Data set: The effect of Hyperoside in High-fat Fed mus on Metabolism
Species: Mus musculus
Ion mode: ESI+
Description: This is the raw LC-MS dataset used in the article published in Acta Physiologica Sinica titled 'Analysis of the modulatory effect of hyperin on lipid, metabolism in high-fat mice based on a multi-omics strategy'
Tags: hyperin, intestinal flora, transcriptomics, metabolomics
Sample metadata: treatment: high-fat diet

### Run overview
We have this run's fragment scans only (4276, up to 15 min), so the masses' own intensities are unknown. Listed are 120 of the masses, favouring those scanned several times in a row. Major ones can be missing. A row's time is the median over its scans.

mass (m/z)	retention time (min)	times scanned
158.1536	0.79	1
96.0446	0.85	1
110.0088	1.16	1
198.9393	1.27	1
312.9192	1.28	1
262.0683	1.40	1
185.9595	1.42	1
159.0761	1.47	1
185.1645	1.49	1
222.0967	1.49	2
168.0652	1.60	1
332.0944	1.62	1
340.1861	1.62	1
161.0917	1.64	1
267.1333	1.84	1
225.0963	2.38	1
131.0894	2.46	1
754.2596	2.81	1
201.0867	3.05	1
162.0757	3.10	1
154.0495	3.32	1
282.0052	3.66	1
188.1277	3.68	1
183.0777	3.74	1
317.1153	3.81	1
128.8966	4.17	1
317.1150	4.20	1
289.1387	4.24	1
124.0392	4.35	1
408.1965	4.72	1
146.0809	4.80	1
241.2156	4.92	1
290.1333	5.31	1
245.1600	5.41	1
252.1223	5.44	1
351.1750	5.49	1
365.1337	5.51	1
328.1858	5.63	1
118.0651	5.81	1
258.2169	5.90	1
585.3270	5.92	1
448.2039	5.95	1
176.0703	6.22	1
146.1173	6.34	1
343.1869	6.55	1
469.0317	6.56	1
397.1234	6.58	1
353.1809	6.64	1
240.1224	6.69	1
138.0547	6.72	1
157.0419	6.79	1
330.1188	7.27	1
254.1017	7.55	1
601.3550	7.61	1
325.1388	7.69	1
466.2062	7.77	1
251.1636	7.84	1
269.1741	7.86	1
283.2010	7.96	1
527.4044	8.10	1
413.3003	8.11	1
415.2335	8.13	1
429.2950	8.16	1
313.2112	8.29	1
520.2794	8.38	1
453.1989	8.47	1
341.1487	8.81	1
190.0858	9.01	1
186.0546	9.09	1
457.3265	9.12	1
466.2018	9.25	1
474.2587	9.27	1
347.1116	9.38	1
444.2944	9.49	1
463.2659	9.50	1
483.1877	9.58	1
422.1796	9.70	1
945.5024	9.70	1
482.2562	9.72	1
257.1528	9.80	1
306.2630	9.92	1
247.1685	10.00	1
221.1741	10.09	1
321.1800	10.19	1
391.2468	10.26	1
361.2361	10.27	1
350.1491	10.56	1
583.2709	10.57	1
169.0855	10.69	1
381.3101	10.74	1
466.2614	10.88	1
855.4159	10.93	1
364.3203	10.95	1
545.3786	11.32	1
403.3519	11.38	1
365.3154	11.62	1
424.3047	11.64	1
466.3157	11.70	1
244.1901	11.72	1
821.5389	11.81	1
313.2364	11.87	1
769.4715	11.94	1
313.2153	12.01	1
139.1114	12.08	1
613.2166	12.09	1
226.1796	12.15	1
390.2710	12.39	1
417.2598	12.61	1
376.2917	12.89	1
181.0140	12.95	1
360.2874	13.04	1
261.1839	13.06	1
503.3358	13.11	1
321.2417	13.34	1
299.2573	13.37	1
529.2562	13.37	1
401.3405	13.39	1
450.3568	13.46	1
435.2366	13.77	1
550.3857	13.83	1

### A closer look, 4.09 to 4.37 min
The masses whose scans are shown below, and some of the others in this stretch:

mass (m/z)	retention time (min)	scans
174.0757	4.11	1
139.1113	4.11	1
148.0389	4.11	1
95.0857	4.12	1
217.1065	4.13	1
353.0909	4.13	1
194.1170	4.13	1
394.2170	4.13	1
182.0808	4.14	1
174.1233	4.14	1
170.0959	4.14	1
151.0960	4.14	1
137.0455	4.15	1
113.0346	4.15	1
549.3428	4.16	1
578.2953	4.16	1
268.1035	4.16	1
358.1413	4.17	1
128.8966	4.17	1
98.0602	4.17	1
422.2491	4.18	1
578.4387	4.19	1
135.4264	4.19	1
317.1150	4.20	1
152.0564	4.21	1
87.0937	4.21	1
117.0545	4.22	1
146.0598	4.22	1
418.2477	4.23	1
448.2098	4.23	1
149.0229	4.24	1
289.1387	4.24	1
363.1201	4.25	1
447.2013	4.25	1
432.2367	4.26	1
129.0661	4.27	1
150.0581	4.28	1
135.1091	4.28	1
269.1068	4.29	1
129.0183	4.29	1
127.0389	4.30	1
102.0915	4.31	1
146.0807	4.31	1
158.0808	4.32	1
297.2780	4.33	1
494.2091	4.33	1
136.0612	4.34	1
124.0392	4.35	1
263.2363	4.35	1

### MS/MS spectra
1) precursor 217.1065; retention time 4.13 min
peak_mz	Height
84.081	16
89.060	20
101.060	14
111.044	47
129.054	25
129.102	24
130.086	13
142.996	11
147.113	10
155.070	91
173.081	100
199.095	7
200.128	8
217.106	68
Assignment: Formula only (level 4): C10H16O5, [M+H]+.
Peak assignments: 89.060: C4H9O2+ | 101.060: C5H9O2+ | 111.044: C6H7O2+ | 129.054: C6H9O3+ | 155.070: C8H11O3+ | 173.081: C8H13O4+ | 217.106: precursor

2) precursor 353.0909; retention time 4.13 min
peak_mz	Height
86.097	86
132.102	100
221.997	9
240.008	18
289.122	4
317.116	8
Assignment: Low-mass fragments fit 132.102 C6H14NO2+, 86.097 C5H12N+. Possible markers: 86.097 (leucine or isoleucine immonium). Formula candidates: C14H17N4O5S+, score 0.28. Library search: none.

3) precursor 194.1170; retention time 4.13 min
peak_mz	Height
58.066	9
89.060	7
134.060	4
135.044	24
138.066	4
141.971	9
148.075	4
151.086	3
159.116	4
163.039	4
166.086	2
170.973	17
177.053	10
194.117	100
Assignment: C11H16NO2+; most likely C11H15NO2 as [M+H]+. No structure assigned.

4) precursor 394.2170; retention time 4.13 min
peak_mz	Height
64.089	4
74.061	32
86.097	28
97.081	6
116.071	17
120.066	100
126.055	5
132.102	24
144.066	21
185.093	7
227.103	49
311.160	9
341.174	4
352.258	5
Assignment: Low-mass fragments fit 144.066 C6H10NO3+, 132.102 C6H14NO2+, 126.055 C6H8NO2+, 120.066 C4H10NO3+, 116.071 C5H10NO2+, 86.097 C5H12N+. Possible markers: 86.097 (leucine or isoleucine immonium). Formula: undetermined. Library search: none.

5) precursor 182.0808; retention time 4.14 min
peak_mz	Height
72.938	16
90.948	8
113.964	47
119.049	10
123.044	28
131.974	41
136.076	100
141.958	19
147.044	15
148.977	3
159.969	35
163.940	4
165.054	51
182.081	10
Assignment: Composition C9H12NO3+; not identified further. Likely class: Carboxylic acids and derivatives. Possibly formed in the source.
Peak assignments: 119.049: C8H7O+ | 123.044: C7H7O2+ | 136.076: C8H10NO+ | 147.044: C9H7O2+ | 165.054: C9H9O3+ | 182.081: precursor

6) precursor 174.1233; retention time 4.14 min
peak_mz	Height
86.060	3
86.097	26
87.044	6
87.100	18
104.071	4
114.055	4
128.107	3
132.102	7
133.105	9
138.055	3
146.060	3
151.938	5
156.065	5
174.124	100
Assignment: C7H16N3O2+; most likely C7H15N3O2 as [M+H]+. No structure assigned.
Peak assignments: 86.060: C4H8NO+ | 86.097: C5H12N+ | 87.044: C4H7O2+ | 104.071: C4H10NO2+ | 114.055: C5H8NO2+ | 132.102: C6H14NO2+ | 174.124: precursor

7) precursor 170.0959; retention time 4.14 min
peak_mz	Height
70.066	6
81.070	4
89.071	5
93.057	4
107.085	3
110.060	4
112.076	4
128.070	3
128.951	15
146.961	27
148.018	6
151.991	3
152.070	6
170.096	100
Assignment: Ion formula probably C12H12N+.

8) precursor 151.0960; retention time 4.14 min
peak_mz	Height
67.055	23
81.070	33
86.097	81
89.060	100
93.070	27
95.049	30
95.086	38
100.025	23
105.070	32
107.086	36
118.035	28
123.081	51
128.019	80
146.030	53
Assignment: Low-mass fragments fit 89.060 C4H9O2+, 86.097 C5H12N+. Possible markers: 89.060 (polyethylene glycol unit), 86.097 (leucine or isoleucine immonium). Formula: undetermined. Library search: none.

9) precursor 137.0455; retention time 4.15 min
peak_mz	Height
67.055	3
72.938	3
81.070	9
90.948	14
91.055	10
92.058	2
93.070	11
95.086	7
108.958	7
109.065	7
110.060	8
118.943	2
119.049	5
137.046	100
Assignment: Ion formula probably C5H5N4O+. This spectrum alone may not be enough to confirm it.

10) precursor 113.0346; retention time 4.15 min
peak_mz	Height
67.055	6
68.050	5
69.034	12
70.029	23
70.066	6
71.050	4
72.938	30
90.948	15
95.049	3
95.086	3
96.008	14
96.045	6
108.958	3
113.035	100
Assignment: C4H5N2O2+; most likely C4H4N2O2 as [M+H]+. No structure assigned.

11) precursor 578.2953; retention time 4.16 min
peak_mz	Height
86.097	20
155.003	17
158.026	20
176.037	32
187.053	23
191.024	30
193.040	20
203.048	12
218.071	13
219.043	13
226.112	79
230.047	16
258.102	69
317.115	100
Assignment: Low-mass fragments fit 86.097 C5H12N+. Possible markers: 86.097 (leucine or isoleucine immonium). Formula: undetermined. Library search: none.

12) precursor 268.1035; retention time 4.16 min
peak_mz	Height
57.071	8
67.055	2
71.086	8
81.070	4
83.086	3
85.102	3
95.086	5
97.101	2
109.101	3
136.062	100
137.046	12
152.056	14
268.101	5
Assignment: Likely Adenosine, Nc1ncnc2c1ncn2C1OC(CO)C(O)C1O (C10H13N5O4, [M+H]+). Likely class: Purine nucleosides.
Peak assignments: 57.071: C4H9+ | 71.086: C5H11+ | 95.086: C7H11+ | 136.062: C5H6N5+ protonated adenine | 137.046: C5H5N4O+ | 152.056: C5H6N5O+ | 268.101: precursor
Possible structures for C10H13N5O4 [M+H]+ (probability): Adenosine, Nc1ncnc2c1ncn2C1OC(CO)C(O)C1O, p=0.78 | something else, p=0.22

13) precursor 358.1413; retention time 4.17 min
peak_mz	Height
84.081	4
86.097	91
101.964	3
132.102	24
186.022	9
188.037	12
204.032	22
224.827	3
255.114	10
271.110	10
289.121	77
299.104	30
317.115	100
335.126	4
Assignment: Low-mass fragments fit 132.102 C6H14NO2+, 86.097 C5H12N+. Possible markers: 86.097 (leucine or isoleucine immonium). Formula: undetermined. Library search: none.

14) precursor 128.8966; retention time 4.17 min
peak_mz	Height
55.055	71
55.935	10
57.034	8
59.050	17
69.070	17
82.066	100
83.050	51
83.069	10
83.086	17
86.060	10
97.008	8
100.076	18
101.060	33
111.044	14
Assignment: Formula: undetermined. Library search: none.

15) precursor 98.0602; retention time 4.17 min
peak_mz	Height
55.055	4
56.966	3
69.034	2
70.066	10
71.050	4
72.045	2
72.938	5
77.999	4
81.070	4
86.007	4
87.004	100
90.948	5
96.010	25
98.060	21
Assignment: Ion formula probably C5H8NO+. This spectrum alone may not be enough to confirm it. Some main peaks are unassigned, so the spectrum may be mixed.

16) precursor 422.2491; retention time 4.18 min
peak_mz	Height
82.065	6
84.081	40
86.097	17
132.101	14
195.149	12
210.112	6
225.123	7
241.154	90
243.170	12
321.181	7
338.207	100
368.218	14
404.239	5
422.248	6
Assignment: C18H36N3O8+; most likely C18H35N3O8 as [M+H]+. No structure assigned.
Peak assignments: 82.065: C5H8N+ | 84.081: C5H10N+ | 86.097: C5H12N+ | 132.101: C6H14NO2+ | 195.149: C11H19N2O+ | 210.112: C11H16NO3+ | 225.123: C11H17N2O3+ | 241.154: C12H21N2O3+ | 243.170: C12H23N2O3+ | 321.181: C17H25N2O4+ | 338.207: C17H28N3O4+ | 368.218: C18H30N3O5+ | 404.239: C18H34N3O7+ | 422.248: precursor

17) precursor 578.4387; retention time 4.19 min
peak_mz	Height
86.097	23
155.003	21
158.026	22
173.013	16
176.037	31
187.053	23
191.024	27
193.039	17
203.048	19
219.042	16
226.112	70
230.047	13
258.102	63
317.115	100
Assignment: Low-mass fragments fit 86.097 C5H12N+. Possible markers: 86.097 (leucine or isoleucine immonium). Formula: undetermined. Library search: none.

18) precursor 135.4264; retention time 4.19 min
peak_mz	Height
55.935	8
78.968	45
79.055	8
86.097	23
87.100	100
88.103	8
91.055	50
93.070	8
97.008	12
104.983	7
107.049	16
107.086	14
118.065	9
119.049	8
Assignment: Formula: undetermined. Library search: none.

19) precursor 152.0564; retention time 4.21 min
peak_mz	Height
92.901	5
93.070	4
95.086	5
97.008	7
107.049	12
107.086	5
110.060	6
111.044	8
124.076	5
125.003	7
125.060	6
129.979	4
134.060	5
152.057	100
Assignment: Composition C5H6N5O+; not identified further. Possibly formed in the source.

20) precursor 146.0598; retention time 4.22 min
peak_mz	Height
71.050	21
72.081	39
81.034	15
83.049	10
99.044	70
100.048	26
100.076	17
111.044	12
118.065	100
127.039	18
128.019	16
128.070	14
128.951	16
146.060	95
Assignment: Composition C9H8NO+; not identified further.

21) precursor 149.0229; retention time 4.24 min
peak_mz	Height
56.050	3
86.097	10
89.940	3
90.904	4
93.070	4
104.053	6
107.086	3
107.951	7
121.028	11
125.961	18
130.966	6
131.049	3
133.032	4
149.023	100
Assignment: Precursor loses CO to 121.028. Formula: undetermined. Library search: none.

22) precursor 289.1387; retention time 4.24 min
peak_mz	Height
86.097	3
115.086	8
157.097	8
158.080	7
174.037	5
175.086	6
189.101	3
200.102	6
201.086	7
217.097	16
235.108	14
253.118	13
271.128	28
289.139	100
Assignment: C12H21N2O6+; most likely C12H20N2O6 as [M+H]+. No structure assigned.
Peak assignments: 86.097: C5H12N+ | 115.086: C5H11N2O+ | 157.097: C7H13N2O2+ | 158.080: C7H12NO3+ | 175.086: C10H11N2O+ | 189.101: C11H13N2O+ | 201.086: C8H13N2O4+ | 217.097: C12H13N2O2+ | 235.108: C12H15N2O3+ | 253.118: C12H17N2O4+ | 271.128: C12H19N2O5+ | 289.139: precursor
Possible structures for C12H20N2O6 [M+H]+ (probability): 4-[6-(2,3,4-trihydroxybutyl)pyrazin-2-yl]butane-1,2,3-triol, OCC(O)C(O)Cc1cncc(CC(O)C(O)CO)n1, p=0.11 | 4-[5-(2,3,4-trihydroxybutyl)pyrazin-2-yl]butane-1,2,3-triol, OCC(O)C(O)Cc1cnc(CC(O)C(O)CO)cn1 (in silico), p=0.06 | 1-[5-(3,4-dihydroxybutyl)pyrazin-2-yl]butane-1,2,3,4-tetrol, OCC(O)CCc1cnc(C(O)C(O)C(O)CO)cn1, p=0.05 | something else, p=0.78

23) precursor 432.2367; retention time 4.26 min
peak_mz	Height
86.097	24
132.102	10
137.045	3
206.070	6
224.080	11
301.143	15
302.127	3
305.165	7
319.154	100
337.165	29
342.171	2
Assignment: Low-mass fragments fit 132.102 C6H14NO2+, 86.097 C5H12N+. Possible markers: 86.097 (leucine or isoleucine immonium). Formula: undetermined. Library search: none.

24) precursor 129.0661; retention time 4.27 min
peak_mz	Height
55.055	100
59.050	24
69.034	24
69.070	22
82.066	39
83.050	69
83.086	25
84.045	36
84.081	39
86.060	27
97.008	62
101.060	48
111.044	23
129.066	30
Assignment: Precursor loses HNCO to 86.060, CH3NO to 84.045. Low-mass fragments fit 101.060 C5H9O2+, 86.060 C4H8NO+, 84.045 C4H6NO+, 83.050 C5H7O+, 82.066 C5H8N+. Possible markers: 84.045 (glutamate or glutamine fragment). Formula: undetermined. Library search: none.

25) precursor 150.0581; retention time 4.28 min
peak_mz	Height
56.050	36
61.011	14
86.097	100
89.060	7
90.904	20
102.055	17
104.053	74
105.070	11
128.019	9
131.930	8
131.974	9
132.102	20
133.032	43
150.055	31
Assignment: Likely Methionine, CSCCC(N)C(=O)O (C5H11NO2S, [M+H]+).
Peak assignments: 56.050: C3H6N+ | 61.011: C2H5S+ | 86.097: C5H12N+ | 89.060: C4H9O2+ | 102.055: C4H8NO2+ | 104.053: C4H10NS+ | 133.032: C5H9O2S+
Possible structures for C5H11NO2S [M+H]+ (probability): Methionine, CSCCC(N)C(=O)O, p=0.85 | something else, p=0.15

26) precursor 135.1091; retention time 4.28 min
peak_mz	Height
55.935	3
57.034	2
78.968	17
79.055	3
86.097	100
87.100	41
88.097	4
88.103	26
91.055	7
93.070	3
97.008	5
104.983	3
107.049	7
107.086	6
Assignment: Formula: undetermined. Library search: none.

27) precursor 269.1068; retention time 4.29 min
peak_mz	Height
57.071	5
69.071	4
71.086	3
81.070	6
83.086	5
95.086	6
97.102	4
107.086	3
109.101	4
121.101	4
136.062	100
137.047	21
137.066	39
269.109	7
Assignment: Low-mass fragments fit 95.086 C7H11+, 81.070 C6H9+. Formula: undetermined. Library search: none.

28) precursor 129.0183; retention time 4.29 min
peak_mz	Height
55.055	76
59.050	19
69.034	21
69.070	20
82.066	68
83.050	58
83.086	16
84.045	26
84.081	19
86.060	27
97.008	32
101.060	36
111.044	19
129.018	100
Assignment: Formula: undetermined. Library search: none.

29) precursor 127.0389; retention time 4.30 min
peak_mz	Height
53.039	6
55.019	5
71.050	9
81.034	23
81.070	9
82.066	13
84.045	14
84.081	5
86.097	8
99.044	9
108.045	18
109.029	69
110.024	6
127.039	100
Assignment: Precursor loses H2O to 109.029, CO to 99.044, CH2O2 to 81.034. Low-mass fragments fit 109.029 C6H5O2+, 99.044 C5H7O2+, 81.034 C5H5O+. Formula: undetermined. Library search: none.

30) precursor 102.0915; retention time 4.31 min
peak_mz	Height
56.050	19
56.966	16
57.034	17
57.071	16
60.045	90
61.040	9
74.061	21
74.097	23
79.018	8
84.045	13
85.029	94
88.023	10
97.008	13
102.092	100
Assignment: Ion formula probably C5H12NO+.
Peak assignments: 56.050: C3H6N+ | 57.034: C3H5O+ | 57.071: C4H9+ | 60.045: C2H6NO+ | 74.061: C3H8NO+ | 74.097: C4H12N+ | 102.092: precursor

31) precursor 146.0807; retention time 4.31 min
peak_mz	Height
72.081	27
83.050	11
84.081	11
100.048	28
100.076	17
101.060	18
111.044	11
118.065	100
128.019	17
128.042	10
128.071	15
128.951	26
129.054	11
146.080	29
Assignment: C6H12NO3+; most likely C6H11NO3 as [M+H]+. No structure assigned.

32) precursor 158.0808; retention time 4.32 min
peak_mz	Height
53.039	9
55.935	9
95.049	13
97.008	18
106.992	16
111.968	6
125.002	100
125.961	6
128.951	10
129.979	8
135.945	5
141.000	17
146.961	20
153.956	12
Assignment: Ion formula probably C7H12NO3+. Some main peaks are unassigned, so the spectrum may be mixed.

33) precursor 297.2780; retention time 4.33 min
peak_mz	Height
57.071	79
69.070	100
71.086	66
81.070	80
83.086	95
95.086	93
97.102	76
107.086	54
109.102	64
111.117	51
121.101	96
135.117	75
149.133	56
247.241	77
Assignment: A weak lead: FA 18:1 methyl ester, C19H36O2, [M+H]+.
Peak assignments: 57.071: C4H9+ | 69.070: C5H9+ | 71.086: C5H11+ | 81.070: C6H9+ | 83.086: C6H11+ | 95.086: C7H11+ | 97.102: C7H13+ | 107.086: C8H11+ | 109.102: C8H13+ | 111.117: C8H15+ | 121.101: C9H13+ | 135.117: C10H15+ | 149.133: C11H17+ | 247.241: C18H31+

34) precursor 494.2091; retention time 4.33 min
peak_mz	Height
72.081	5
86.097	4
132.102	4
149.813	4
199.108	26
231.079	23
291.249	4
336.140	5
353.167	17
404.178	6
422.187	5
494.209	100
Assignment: Low-mass fragments fit 86.097 C5H12N+, 72.081 C4H10N+. Formula: undetermined. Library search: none.

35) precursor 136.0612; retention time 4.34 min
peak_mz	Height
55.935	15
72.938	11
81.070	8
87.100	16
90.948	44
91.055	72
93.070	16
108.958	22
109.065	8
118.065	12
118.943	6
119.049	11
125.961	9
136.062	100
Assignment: Ion formula probably C5H6N5+.

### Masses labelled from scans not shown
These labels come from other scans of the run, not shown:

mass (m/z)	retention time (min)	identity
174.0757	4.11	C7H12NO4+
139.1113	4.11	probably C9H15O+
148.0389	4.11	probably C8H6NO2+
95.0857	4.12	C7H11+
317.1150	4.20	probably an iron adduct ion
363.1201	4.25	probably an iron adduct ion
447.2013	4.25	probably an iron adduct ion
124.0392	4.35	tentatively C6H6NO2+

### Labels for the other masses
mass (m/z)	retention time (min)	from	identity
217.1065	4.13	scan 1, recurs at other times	probably C10H16O5 [M+H]+ (perhaps background, or a peak's tail)
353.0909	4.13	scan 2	unknown
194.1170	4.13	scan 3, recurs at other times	probably C11H15NO2 [M+H]+ (perhaps background, or a peak's tail)
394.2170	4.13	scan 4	unknown
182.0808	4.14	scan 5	C9H12NO3+
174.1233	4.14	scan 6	probably C7H15N3O2 [M+H]+
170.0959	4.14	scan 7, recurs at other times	tentatively C12H12N+ (perhaps background, or a peak's tail)
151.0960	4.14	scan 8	unknown
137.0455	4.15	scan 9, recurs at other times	tentatively C5H5N4O+ (perhaps background, or a peak's tail)
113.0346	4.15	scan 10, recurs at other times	probably C4H4N2O2 [M+H]+ (perhaps background, or a peak's tail)
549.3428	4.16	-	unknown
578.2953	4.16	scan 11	unknown
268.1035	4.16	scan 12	likely Adenosine, C10H13N5O4 [M+H]+
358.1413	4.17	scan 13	unknown
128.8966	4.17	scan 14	unknown
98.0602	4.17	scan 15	tentatively C5H8NO+ (the spectrum may be mixed)
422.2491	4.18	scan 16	probably C18H35N3O8 [M+H]+
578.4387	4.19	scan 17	unknown
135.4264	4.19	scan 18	unknown
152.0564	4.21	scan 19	probably C5H6N5O+
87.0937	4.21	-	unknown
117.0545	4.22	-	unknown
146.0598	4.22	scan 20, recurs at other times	probably C9H8NO+ (perhaps background, or a peak's tail)
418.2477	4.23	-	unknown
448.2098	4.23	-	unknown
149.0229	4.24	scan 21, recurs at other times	unknown (perhaps background, or a peak's tail)
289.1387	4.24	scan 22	probably C12H20N2O6 [M+H]+
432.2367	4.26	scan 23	unknown
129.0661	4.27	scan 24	unknown
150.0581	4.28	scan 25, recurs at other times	likely Methionine, C5H11NO2S [M+H]+ (perhaps background, or a peak's tail)
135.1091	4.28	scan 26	unknown
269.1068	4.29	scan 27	unknown
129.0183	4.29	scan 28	unknown
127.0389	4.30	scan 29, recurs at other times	unknown (perhaps background, or a peak's tail)
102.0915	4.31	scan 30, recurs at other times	tentatively C5H12NO+ (perhaps background, or a peak's tail)
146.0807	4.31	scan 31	probably C6H11NO3 [M+H]+
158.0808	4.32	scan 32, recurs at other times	tentatively C7H12NO3+ (the spectrum may be mixed) (perhaps background, or a peak's tail)
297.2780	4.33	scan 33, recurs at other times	tentatively FA 18:1 methyl ester, C19H36O2 [M+H]+ (perhaps background, or a peak's tail)
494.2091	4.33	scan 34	unknown
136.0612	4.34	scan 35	tentatively C5H6N5+
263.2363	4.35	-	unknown